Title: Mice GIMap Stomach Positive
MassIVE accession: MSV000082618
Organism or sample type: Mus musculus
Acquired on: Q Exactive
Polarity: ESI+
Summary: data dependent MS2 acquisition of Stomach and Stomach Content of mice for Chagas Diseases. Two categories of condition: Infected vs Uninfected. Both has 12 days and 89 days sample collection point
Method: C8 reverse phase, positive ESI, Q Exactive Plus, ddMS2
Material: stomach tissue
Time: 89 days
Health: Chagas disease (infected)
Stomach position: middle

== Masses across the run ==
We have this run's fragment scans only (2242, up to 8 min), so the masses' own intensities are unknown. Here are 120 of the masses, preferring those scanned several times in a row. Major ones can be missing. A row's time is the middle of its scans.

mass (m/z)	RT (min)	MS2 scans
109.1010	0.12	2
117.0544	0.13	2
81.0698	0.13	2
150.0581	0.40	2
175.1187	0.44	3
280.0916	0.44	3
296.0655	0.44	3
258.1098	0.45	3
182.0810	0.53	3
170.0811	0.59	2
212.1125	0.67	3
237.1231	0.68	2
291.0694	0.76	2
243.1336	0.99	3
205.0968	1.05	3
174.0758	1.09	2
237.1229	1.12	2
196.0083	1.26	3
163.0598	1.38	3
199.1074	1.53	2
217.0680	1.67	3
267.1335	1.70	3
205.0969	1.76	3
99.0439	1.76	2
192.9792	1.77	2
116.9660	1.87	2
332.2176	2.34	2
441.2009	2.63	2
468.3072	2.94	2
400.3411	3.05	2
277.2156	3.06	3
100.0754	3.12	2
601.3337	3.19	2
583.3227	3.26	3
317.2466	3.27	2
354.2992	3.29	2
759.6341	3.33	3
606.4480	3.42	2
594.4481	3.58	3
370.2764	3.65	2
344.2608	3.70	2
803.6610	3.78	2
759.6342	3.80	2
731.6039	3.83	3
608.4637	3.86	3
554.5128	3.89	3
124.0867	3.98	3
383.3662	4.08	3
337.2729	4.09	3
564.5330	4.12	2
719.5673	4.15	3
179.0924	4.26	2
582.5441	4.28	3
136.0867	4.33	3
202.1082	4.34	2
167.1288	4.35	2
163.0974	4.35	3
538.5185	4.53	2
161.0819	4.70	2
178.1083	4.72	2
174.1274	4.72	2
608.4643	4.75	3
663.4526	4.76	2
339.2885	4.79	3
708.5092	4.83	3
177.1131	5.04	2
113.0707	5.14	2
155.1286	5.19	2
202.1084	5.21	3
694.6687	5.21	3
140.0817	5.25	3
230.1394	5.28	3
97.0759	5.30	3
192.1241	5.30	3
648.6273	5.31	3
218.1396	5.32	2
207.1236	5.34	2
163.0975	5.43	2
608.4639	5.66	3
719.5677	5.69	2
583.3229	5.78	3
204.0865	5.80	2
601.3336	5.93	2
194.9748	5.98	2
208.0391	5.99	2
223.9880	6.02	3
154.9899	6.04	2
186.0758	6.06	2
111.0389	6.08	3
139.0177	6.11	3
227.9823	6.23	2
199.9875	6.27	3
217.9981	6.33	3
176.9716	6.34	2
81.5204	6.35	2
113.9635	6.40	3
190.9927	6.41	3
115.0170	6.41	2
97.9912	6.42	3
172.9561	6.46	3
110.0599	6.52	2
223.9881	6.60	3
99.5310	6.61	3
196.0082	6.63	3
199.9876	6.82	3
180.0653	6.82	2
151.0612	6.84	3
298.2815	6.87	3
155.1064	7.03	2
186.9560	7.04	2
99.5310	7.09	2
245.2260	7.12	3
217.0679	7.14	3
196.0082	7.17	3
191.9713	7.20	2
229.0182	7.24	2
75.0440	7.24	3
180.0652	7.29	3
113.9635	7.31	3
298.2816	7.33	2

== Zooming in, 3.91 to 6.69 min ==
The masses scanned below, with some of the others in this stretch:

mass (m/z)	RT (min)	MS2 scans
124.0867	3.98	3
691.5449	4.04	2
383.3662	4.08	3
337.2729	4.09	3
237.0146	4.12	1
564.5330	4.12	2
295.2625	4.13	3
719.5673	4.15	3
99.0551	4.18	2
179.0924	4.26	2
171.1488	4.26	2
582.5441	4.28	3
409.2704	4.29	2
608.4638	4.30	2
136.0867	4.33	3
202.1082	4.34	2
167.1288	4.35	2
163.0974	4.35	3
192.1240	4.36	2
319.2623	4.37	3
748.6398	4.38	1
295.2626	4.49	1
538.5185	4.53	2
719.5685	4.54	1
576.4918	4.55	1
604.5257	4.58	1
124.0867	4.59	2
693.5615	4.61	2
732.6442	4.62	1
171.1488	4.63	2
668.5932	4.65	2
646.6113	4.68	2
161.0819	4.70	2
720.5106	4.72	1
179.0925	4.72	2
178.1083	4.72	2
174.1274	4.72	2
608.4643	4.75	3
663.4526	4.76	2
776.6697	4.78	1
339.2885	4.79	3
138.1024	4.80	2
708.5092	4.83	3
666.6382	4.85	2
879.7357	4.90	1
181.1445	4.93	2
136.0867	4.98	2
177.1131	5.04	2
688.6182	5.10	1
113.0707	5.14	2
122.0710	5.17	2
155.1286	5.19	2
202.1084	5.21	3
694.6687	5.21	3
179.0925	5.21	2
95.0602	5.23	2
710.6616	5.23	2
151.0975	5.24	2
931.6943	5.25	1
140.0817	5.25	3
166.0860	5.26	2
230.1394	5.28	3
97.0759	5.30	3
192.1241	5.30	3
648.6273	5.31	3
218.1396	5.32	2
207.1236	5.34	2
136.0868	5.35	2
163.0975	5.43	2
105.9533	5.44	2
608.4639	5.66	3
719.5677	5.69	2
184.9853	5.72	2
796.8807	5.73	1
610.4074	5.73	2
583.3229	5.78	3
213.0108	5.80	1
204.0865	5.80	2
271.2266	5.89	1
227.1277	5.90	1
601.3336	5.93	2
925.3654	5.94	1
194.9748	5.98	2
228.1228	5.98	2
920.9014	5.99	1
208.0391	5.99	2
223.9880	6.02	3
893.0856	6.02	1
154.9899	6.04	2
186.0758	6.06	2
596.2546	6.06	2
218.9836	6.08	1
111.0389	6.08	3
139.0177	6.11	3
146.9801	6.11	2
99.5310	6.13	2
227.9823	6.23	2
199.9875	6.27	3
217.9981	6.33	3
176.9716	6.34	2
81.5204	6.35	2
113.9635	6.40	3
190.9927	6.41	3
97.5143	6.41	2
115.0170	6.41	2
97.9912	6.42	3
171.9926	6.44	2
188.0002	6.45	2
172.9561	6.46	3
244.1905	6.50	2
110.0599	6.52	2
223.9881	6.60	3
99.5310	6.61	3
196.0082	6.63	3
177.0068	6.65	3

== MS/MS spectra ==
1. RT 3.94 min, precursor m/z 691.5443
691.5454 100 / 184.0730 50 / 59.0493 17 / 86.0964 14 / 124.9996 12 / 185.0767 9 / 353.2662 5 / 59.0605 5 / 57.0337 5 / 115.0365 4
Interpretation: Small ions: 86.0964 C5H12N+, 59.0605 C2H7N2+, 59.0493 C3H7O+, 57.0337 C3H5O+. No formula scored well. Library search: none.

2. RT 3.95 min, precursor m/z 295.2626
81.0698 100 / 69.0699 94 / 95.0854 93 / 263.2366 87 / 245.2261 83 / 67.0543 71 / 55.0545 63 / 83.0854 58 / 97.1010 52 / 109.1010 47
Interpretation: A weak lead: FA 18:1;O methyl ester, C19H36O3, [M+H-H2O]+. Confidence 0.66.
Assigned peaks:
  263.2366: C18H31O+
  245.2261: C18H29+
  109.1010: C8H13+
  97.1010: C7H13+
  95.0854: C7H11+
  83.0854: C6H11+
  81.0698: C6H9+
  69.0699: C5H9+
  67.0543: C5H7+
  55.0545: C4H7+

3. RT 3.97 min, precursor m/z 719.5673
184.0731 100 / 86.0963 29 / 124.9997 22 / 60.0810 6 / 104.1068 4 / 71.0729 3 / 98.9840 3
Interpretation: Likely formula C39H79N2O7P ([M+H]+, ion C39H80N2O7P+). Confidence 0.87.
Assigned peaks:
  184.0731: C5H15NO4P+
  124.9997: C2H6O4P+
  86.0963: C5H12N+
  60.0810: C3H10N+

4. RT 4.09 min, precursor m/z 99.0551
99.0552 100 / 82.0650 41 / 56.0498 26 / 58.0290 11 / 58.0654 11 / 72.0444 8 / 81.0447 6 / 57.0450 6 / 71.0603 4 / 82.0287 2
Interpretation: Likely formula C4H6N2O ([M+H]+, ion C4H7N2O+). Confidence 0.91.
Assigned peaks:
  99.0552: precursor
  82.0287: C4H4NO+
  81.0447: C4H5N2+
  72.0444: C3H6NO+
  71.0603: C3H7N2+
  58.0290: C2H4NO+
  57.0450: C2H5N2+
  56.0498: C3H6N+

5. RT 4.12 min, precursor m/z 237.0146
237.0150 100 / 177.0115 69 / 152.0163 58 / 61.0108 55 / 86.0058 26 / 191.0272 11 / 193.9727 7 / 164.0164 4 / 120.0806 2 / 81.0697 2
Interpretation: [M+H]+ of C10H8N2OS2; best candidate, uncertain: 2-(4,5-dihydro-1,3-thiazol-2-yl)-1,3-benzothiazol-6-ol, Oc1ccc2nc(C3=NCCS3)sc2c1. Confidence 0.51.
Assigned peaks:
  237.0150: precursor
  191.0272: C9H7N2OS+
  177.0115: C8H5N2OS+
  164.0164: C8H6NOS+
  152.0163: C7H6NOS+
  86.0058: C3H4NS+
  61.0108: C2H5S+
Structure candidates for C10H8N2OS2 [M+H]+, most likely first:
  2-(4,5-dihydro-1,3-thiazol-2-yl)-1,3-benzothiazol-6-ol, Oc1ccc2nc(C3=NCCS3)sc2c1 (51%)
  2-(4,5-dihydro-1,3-thiazol-2-yl)-1,2-benzothiazol-3-one, O=c1c2ccccc2sn1C1=NCCS1 (4%)
  2-(4,5-dihydro-1,3-thiazol-2-yl)-1,3-benzothiazol-4-ol, Oc1cccc2sc(C3=NCCS3)nc12 (4%)
  none of these (41%)

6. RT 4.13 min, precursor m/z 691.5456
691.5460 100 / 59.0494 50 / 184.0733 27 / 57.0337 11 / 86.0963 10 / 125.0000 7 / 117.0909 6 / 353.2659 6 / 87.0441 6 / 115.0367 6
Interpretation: Small ions: 117.0909 C6H13O2+, 87.0441 C4H7O2+, 86.0963 C5H12N+, 59.0494 C3H7O+, 57.0337 C3H5O+. No formula scored well. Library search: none.

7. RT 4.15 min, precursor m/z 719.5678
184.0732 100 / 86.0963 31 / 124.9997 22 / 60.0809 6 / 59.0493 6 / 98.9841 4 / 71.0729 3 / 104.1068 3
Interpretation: Likely formula C39H79N2O7P ([M+H]+, ion C39H80N2O7P+). Confidence 0.87.
Assigned peaks:
  184.0732: C5H15NO4P+
  124.9997: C2H6O4P+
  86.0963: C5H12N+
  60.0809: C3H10N+
  59.0493: C3H7O+

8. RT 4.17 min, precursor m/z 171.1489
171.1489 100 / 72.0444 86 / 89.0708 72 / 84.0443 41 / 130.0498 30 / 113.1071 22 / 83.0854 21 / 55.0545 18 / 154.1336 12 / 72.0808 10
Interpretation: Likely formula C9H18N2O ([M+H]+, ion C9H19N2O+). Confidence 0.79.
Assigned peaks:
  171.1489: precursor
  113.1071: C6H13N2+
  89.0708: C3H9N2O+
  84.0443: C4H6NO+
  83.0854: C6H11+
  72.0808: C4H10N+
  72.0444: C3H6NO+
  55.0545: C4H7+

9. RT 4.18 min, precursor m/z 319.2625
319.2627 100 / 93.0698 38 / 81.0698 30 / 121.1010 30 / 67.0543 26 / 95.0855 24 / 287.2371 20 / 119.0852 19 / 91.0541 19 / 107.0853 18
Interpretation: A weak lead: FA 20:3;O methyl ester, C21H36O3, [M+H-H2O]+. Confidence 0.74.
Assigned peaks:
  319.2627: precursor
  287.2371: C20H31O+
  121.1010: C9H13+
  119.0852: C9H11+
  107.0853: C8H11+
  95.0855: C7H11+
  93.0698: C7H9+
  91.0541: C7H7+
  81.0698: C6H9+
  67.0543: C5H7+

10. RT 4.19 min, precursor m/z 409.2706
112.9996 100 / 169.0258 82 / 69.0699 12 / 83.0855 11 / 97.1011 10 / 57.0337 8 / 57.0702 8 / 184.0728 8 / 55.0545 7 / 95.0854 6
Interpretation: Likely formula C20H41O6P ([M+H]+, ion C20H42O6P+). Confidence 0.90.
Assigned peaks:
  169.0258: C4H10O5P+
  112.9996: CH6O4P+
  97.1011: C7H13+
  95.0854: C7H11+
  83.0855: C6H11+
  69.0699: C5H9+
  57.0702: C4H9+
  57.0337: C3H5O+
  55.0545: C4H7+
Structure candidates for C20H41O6P [M+H]+, most likely first:
  CCCCCCCCCCCCCCCC1OCC(COP(=O)(O)OC)O1 (in silico) (19%)
  none of these (81%)

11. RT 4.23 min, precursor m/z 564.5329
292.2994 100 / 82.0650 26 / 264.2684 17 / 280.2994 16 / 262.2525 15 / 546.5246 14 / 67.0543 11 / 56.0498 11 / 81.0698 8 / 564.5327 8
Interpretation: A weak lead: Cer 36:2;O2, C36H69NO3, [M+H]+. Confidence 0.53.
Assigned peaks:
  564.5327: precursor
  546.5246: C36H68NO2+
  292.2994: C20H38N+
  280.2994: C19H38N+
  264.2684: C18H34N+
  262.2525: C18H32N+
  82.0650: C5H8N+
  81.0698: C6H9+
  67.0543: C5H7+
  56.0498: C3H6N+

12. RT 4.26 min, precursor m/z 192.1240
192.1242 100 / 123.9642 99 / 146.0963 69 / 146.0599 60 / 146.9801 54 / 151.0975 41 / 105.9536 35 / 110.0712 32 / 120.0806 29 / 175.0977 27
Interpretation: Best ion formula, uncertain: C9H14N5+.

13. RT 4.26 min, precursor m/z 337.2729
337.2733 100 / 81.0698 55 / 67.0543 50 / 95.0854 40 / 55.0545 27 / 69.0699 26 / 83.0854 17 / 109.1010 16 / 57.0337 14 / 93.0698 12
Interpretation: Probably MG 18:2, C21H38O4, as [M+H-H2O]+. Confidence 0.70.
Assigned peaks:
  337.2733: precursor
  109.1010: C8H13+
  95.0854: C7H11+
  93.0698: C7H9+
  83.0854: C6H11+
  81.0698: C6H9+
  69.0699: C5H9+
  67.0543: C5H7+
  57.0337: C3H5O+
  55.0545: C4H7+

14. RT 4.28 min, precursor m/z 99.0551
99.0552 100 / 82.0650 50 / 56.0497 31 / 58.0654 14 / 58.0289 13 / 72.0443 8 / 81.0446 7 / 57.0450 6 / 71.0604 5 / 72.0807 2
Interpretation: Likely formula C4H6N2O ([M+H]+, ion C4H7N2O+). Confidence 0.91.
Assigned peaks:
  99.0552: precursor
  81.0446: C4H5N2+
  72.0443: C3H6NO+
  71.0604: C3H7N2+
  58.0289: C2H4NO+
  57.0450: C2H5N2+
  56.0497: C3H6N+

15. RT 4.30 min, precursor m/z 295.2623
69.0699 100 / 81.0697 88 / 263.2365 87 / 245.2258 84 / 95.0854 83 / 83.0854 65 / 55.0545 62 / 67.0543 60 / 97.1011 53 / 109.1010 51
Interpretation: A weak lead: FA 18:1;O methyl ester, C19H36O3, [M+H-H2O]+. Confidence 0.66.
Assigned peaks:
  263.2365: C18H31O+
  245.2258: C18H29+
  109.1010: C8H13+
  97.1011: C7H13+
  95.0854: C7H11+
  83.0854: C6H11+
  81.0697: C6H9+
  69.0699: C5H9+
  67.0543: C5H7+
  55.0545: C4H7+

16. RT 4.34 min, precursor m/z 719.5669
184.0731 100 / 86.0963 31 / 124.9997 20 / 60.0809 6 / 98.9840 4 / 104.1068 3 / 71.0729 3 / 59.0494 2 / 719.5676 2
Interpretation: Likely formula C39H79N2O7P ([M+H]+, ion C39H80N2O7P+). Confidence 0.87.
Assigned peaks:
  719.5676: precursor
  184.0731: C5H15NO4P+
  124.9997: C2H6O4P+
  98.9840: H4O4P+
  86.0963: C5H12N+
  60.0809: C3H10N+

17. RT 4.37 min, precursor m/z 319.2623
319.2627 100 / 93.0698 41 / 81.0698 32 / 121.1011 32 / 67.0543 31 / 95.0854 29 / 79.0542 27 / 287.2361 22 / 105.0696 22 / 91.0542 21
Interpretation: A weak lead: FA 20:3;O methyl ester, C21H36O3, [M+H-H2O]+. Confidence 0.74.
Assigned peaks:
  319.2627: precursor
  287.2361: C20H31O+
  121.1011: C9H13+
  105.0696: C8H9+
  95.0854: C7H11+
  93.0698: C7H9+
  91.0542: C7H7+
  81.0698: C6H9+
  79.0542: C6H7+
  67.0543: C5H7+

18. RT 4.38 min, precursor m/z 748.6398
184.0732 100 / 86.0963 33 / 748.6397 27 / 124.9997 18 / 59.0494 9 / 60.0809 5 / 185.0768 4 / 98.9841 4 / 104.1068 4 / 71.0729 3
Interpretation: Small ions: 86.0963 C5H12N+, 59.0494 C3H7O+. No formula scored well. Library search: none.

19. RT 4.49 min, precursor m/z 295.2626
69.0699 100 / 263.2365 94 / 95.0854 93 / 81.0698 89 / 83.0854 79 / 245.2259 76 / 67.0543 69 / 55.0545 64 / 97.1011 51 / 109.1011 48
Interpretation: A weak lead: FA 18:1;O methyl ester, C19H36O3, [M+H-H2O]+. Confidence 0.66.
Assigned peaks:
  263.2365: C18H31O+
  245.2259: C18H29+
  109.1011: C8H13+
  97.1011: C7H13+
  95.0854: C7H11+
  83.0854: C6H11+
  81.0698: C6H9+
  69.0699: C5H9+
  67.0543: C5H7+
  55.0545: C4H7+

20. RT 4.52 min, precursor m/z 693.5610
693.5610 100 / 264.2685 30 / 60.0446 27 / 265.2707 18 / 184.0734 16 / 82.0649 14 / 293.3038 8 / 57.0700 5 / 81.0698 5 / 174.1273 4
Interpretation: A weak lead: PC O-30:0, C38H78NO7P, [M+H]+. What was isolated is the M+1 isotope of that ion. Confidence 0.60.

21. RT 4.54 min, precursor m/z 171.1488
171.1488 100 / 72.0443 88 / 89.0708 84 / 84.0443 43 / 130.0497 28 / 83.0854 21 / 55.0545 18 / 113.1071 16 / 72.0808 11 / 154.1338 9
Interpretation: Likely formula C9H18N2O ([M+H]+, ion C9H19N2O+). Confidence 0.80.
Assigned peaks:
  171.1488: precursor
  113.1071: C6H13N2+
  89.0708: C3H9N2O+
  84.0443: C4H6NO+
  83.0854: C6H11+
  72.0808: C4H10N+
  72.0443: C3H6NO+
  55.0545: C4H7+

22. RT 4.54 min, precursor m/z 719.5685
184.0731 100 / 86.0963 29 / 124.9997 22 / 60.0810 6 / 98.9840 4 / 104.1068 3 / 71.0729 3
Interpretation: Likely formula C39H79N2O7P ([M+H]+, ion C39H80N2O7P+). Confidence 0.87.
Assigned peaks:
  184.0731: C5H15NO4P+
  124.9997: C2H6O4P+
  98.9840: H4O4P+
  86.0963: C5H12N+
  60.0810: C3H10N+

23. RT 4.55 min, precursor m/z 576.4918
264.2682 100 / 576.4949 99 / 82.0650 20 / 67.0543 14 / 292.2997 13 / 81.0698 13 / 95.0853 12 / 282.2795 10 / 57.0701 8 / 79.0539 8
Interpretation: Small ions: 95.0853 C7H11+, 82.0650 C5H8N+, 81.0698 C6H9+, 79.0539 C6H7+, 67.0543 C5H7+, 57.0701 C4H9+. No formula scored well. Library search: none.

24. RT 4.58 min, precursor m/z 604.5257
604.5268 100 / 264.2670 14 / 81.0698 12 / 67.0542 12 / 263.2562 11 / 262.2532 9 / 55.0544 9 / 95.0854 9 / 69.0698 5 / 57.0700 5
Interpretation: The ion is C36H71NNaO4+. Another ion of the same compound would help confirm this. Confidence 0.92.
Assigned peaks:
  604.5268: precursor
  262.2532: C18H32N+
  95.0854: C7H11+
  81.0698: C6H9+
  69.0698: C5H9+
  67.0542: C5H7+
  57.0700: C4H9+
  55.0544: C4H7+

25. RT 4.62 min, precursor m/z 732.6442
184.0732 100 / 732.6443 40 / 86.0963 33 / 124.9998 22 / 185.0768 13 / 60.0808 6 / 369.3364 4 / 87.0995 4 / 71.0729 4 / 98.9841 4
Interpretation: Small ions: 86.0963 C5H12N+, 60.0808 C3H10N+. No formula scored well. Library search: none.

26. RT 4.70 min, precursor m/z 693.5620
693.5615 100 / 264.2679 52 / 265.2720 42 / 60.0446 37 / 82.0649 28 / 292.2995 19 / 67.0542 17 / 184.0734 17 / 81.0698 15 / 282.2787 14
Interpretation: Small ions: 82.0649 C5H8N+, 81.0698 C6H9+, 67.0542 C5H7+, 60.0446 C2H6NO+. No formula scored well. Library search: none.

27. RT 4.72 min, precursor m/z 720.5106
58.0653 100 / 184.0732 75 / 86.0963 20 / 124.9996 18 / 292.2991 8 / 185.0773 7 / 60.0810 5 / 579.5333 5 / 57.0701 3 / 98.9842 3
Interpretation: Small ions: 86.0963 C5H12N+, 60.0810 C3H10N+, 58.0653 C3H8N+. No formula scored well. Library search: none.

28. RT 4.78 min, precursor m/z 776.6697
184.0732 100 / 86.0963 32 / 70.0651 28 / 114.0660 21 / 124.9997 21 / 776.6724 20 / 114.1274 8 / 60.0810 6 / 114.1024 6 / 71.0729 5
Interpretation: Small ions: 114.1274 C7H16N+, 114.1024 C5H12N3+, 114.0660 C4H8N3O+, 86.0963 C5H12N+, 70.0651 C4H8N+, 60.0810 C3H10N+. Possible markers: 70.0651 (proline immonium). No formula scored well. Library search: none.

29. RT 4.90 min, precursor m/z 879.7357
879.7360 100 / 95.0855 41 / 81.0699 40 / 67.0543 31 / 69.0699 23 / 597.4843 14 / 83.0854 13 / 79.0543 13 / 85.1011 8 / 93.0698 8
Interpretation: Likely formula C55H100O6 ([M+Na]+, ion C55H100NaO6+). Confidence 0.90. Likely class: Glycerolipids.
Assigned peaks:
  879.7360: precursor
  597.4843: C37H66NaO4+
  95.0855: C7H11+
  93.0698: C7H9+
  85.1011: C6H13+
  83.0854: C6H11+
  81.0699: C6H9+
  79.0543: C6H7+
  69.0699: C5H9+
  67.0543: C5H7+

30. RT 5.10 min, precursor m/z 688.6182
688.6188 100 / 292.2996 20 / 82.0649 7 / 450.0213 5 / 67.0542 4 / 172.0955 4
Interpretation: A weak lead: Cer 42:1;O3, C42H83NO4, [M+Na]+. Another ion of the same compound would help confirm this. Confidence 0.56.
Assigned peaks:
  688.6188: precursor
  292.2996: C20H38N+
  82.0649: C5H8N+
  67.0542: C5H7+

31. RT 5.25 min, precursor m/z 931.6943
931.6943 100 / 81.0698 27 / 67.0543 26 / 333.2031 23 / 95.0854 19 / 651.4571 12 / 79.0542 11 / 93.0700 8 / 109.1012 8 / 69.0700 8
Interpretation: Best ion formula, uncertain: C57H96NaO8+.
Assigned peaks:
  931.6943: precursor
  651.4571: C39H64NaO6+
  333.2031: C18H30NaO4+
  109.1012: C8H13+
  95.0854: C7H11+
  93.0700: C7H9+
  81.0698: C6H9+
  79.0542: C6H7+
  69.0700: C5H9+
  67.0543: C5H7+

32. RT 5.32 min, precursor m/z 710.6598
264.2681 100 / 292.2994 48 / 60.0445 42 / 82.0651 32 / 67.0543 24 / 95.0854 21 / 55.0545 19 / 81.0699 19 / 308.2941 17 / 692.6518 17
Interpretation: Small ions: 95.0854 C7H11+, 82.0651 C5H8N+, 81.0699 C6H9+, 67.0543 C5H7+, 60.0445 C2H6NO+, 55.0545 C4H7+. No formula scored well. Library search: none.

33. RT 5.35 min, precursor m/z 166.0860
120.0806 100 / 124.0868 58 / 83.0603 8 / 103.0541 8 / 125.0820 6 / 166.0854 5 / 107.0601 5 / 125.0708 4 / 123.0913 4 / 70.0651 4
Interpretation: Likely Phenylalanine, NC(Cc1ccccc1)C(=O)O (C9H11NO2, [M+H]+). Confidence 0.88. Likely class: Carboxylic acids and derivatives.
Assigned peaks:
  166.0854: precursor
  120.0806: C8H10N+ phenylalanine immonium
  103.0541: C8H7+
  70.0651: C4H8N+
Structure candidates for C9H11NO2 [M+H]+, most likely first:
  Phenylalanine, NC(Cc1ccccc1)C(=O)O (88%)
  none of these (12%)

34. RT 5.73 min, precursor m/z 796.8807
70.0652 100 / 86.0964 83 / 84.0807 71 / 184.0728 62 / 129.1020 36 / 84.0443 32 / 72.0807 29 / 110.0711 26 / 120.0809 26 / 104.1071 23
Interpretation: Small ions: 129.1020 C6H13N2O+, 120.0809 C8H10N+, 110.0711 C5H8N3+, 104.1071 C5H14NO+, 86.0964 C5H12N+, 84.0807 C5H10N+, 84.0443 C4H6NO+, 72.0807 C4H10N+, 70.0652 C4H8N+. Possible markers: 120.0809 (phenylalanine immonium), 110.0711 (histidine immonium), 104.1071 (choline). No formula scored well. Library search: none.

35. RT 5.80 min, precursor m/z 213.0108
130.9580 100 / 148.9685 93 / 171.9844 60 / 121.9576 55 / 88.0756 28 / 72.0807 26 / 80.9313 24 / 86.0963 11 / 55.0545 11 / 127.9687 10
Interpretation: Likely inorganic or metal-containing ion. A better scan would help confirm this. Confidence 0.78.

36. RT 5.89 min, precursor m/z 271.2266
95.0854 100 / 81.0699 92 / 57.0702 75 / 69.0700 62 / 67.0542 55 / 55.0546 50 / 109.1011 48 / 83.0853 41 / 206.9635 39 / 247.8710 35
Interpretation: Small ions: 109.1011 C8H13+, 95.0854 C7H11+, 83.0853 C6H11+, 81.0699 C6H9+, 69.0700 C5H9+, 67.0542 C5H7+, 57.0702 C4H9+, 55.0546 C4H7+. No formula scored well. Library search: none.

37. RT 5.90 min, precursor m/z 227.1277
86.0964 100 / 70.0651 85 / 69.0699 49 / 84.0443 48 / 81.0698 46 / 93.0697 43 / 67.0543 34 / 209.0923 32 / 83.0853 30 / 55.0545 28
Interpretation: Neutral losses: C6H10O4 to 81.0698. Small ions: 93.0697 C7H9+, 86.0964 C5H12N+, 83.0853 C6H11+, 81.0698 C6H9+, 70.0651 C4H8N+, 69.0699 C5H9+, 67.0543 C5H7+, 55.0545 C4H7+. Possible markers: 86.0964 (leucine or isoleucine immonium), 70.0651 (proline immonium). No formula scored well. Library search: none.

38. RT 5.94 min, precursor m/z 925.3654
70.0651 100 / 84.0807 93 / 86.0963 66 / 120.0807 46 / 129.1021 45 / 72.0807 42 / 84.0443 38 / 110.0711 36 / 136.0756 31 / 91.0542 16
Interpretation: Small ions: 136.0756 C8H10NO+, 129.1021 C6H13N2O+, 120.0807 C8H10N+, 110.0711 C5H8N3+, 91.0542 C7H7+, 86.0963 C5H12N+, 84.0807 C5H10N+, 84.0443 C4H6NO+, 72.0807 C4H10N+, 70.0651 C4H8N+. Possible markers: 136.0756 (tyrosine immonium), 120.0807 (phenylalanine immonium), 110.0711 (histidine immonium). No formula scored well. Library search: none.

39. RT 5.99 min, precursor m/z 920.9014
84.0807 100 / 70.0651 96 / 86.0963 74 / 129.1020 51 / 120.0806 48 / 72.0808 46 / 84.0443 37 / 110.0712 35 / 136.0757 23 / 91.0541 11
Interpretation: Small ions: 136.0757 C8H10NO+, 129.1020 C6H13N2O+, 120.0806 C8H10N+, 110.0712 C5H8N3+, 91.0541 C7H7+, 86.0963 C5H12N+, 84.0807 C5H10N+, 84.0443 C4H6NO+, 72.0808 C4H10N+, 70.0651 C4H8N+. Possible markers: 136.0757 (tyrosine immonium), 120.0806 (phenylalanine immonium), 110.0712 (histidine immonium). No formula scored well. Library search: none.

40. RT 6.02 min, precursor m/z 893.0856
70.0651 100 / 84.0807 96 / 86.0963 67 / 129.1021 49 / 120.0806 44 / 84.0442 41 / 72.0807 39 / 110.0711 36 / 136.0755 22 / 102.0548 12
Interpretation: Small ions: 136.0755 C8H10NO+, 129.1021 C6H13N2O+, 120.0806 C8H10N+, 110.0711 C5H8N3+, 102.0548 C4H8NO2+, 86.0963 C5H12N+, 84.0807 C5H10N+, 84.0442 C4H6NO+, 72.0807 C4H10N+, 70.0651 C4H8N+. Possible markers: 136.0755 (tyrosine immonium), 120.0806 (phenylalanine immonium), 110.0711 (histidine immonium). No formula scored well. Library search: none.

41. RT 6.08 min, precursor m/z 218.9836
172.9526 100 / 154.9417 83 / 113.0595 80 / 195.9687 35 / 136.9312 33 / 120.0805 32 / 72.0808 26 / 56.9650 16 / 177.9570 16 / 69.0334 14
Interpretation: No formula scored well. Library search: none.

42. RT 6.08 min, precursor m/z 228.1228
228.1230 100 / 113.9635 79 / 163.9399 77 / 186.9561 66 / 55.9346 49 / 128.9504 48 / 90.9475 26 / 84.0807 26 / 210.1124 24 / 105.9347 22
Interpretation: Best ion formula, uncertain: C11H18NO4+. Another ion of the same compound would help confirm this. Much of the strong signal is not assigned to this ion.

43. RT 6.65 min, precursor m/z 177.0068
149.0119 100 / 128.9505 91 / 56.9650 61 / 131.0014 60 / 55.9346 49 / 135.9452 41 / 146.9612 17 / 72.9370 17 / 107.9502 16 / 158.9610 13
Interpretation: Likely inorganic or metal-containing ion. Confidence 0.80.

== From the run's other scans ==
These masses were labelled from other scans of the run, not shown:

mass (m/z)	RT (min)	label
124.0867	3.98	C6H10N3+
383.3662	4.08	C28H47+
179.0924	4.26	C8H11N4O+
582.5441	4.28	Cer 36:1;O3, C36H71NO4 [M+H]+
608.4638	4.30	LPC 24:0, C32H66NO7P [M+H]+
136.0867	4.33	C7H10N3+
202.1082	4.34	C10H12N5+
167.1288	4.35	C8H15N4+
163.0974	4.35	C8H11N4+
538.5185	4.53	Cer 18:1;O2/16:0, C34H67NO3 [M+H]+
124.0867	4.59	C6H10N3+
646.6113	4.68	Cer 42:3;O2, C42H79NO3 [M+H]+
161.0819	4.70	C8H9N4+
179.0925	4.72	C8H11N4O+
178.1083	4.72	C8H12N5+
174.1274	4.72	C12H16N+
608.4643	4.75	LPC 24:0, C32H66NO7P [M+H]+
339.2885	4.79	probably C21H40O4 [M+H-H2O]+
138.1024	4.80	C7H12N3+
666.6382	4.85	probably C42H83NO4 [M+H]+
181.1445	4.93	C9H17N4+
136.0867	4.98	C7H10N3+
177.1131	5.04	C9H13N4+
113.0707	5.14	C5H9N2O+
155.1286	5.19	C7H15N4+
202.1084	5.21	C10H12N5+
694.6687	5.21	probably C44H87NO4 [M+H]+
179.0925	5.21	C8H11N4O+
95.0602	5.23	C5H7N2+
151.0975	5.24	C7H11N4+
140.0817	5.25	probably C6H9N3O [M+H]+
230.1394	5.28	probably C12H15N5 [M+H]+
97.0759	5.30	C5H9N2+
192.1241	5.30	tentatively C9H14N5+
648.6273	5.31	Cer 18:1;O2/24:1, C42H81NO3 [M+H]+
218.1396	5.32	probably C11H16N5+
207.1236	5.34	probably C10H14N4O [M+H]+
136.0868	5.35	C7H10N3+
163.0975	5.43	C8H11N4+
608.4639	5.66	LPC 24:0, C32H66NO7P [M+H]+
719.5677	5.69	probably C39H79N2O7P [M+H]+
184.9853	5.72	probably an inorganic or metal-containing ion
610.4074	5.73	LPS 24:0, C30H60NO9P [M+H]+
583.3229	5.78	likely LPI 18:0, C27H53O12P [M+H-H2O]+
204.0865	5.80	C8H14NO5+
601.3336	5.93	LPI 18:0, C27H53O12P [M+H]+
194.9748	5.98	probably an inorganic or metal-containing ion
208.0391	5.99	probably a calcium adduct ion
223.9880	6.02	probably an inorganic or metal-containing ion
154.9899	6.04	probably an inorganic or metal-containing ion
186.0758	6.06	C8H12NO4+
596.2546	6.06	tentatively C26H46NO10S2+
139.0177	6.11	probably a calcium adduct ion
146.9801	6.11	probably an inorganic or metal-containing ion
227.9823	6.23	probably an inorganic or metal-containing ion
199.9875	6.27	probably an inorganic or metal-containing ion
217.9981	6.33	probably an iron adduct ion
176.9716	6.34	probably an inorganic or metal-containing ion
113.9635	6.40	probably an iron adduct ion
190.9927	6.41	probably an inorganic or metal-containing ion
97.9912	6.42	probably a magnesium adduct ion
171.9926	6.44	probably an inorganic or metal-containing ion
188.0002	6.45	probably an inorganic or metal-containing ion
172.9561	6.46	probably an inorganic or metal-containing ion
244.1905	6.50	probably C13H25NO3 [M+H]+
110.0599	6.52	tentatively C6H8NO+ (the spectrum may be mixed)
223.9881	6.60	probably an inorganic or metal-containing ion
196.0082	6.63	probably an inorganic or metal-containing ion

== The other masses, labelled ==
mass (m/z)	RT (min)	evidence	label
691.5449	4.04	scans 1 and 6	unlabelled
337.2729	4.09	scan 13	likely MG 18:2, C21H38O4 [M+H-H2O]+
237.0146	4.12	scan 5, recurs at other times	tentatively 2-(4,5-dihydro-1,3-thiazol-2-yl)-1,3-benzothiazol-6-ol, C10H8N2OS2 [M+H]+ (perhaps background, or a peak's tail)
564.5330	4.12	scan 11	tentatively Cer 36:2;O2, C36H69NO3 [M+H]+
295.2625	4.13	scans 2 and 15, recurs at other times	tentatively FA 18:1;O methyl ester, C19H36O3 [M+H-H2O]+ (perhaps background, or a peak's tail)
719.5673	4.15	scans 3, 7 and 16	probably C39H79N2O7P [M+H]+
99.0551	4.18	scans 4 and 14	probably C4H6N2O [M+H]+
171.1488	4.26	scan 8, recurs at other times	probably C9H18N2O [M+H]+ (perhaps background, or a peak's tail)
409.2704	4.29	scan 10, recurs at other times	probably C20H41O6P [M+H]+ (perhaps background, or a peak's tail)
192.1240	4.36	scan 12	tentatively C9H14N5+
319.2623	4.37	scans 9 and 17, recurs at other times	tentatively FA 20:3;O methyl ester, C21H36O3 [M+H-H2O]+ (perhaps background, or a peak's tail)
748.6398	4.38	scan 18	unlabelled
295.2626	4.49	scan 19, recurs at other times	tentatively FA 18:1;O methyl ester, C19H36O3 [M+H-H2O]+ (perhaps background, or a peak's tail)
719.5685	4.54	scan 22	probably C39H79N2O7P [M+H]+
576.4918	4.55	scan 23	unlabelled
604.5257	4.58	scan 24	probably C36H71NNaO4+
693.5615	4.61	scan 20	perhaps an isotope peak of C38H79NO7P+
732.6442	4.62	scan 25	unlabelled
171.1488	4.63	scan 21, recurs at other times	probably C9H18N2O [M+H]+ (perhaps background, or a peak's tail)
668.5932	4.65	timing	probably [M+Na]+ of the molecule that gives 646.6113 (Cer 42:3;O2)
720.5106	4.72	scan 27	unlabelled
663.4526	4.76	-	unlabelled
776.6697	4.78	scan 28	unlabelled
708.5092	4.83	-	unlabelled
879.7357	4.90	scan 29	probably C55H100O6 [M+Na]+
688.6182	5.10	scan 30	tentatively Cer 42:1;O3, C42H83NO4 [M+Na]+
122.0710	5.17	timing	probably [M+H-H2O]+ of the molecule that gives 140.0817 (C6H9N3O)
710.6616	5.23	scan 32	unlabelled
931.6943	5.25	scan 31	tentatively C57H96NaO8+
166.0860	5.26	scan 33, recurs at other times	likely Phenylalanine, C9H11NO2 [M+H]+ (perhaps background, or a peak's tail)
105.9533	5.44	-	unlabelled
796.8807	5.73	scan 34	unlabelled
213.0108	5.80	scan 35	probably an inorganic or metal-containing ion
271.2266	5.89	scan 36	unlabelled
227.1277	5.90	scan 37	unlabelled
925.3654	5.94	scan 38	unlabelled
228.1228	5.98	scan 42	tentatively C11H18NO4+ (the spectrum may be mixed)
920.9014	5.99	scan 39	unlabelled
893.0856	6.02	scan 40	unlabelled
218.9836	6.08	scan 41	unlabelled
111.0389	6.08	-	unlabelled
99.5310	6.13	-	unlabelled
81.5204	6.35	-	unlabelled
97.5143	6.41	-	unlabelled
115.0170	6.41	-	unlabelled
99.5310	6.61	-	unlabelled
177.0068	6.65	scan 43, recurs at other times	probably an inorganic or metal-containing ion (perhaps background, or a peak's tail)

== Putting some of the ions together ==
- At 4.68 min, 2 masses probably come from one molecule, Cer 42:3;O2 (C42H79NO3): 646.6113 [M+H]+ and 668.5932 [M+Na]+.
- At 5.25 min, 2 masses probably come from one molecule, C6H9N3O: 140.0817 [M+H]+ and 122.0710 [M+H-H2O]+.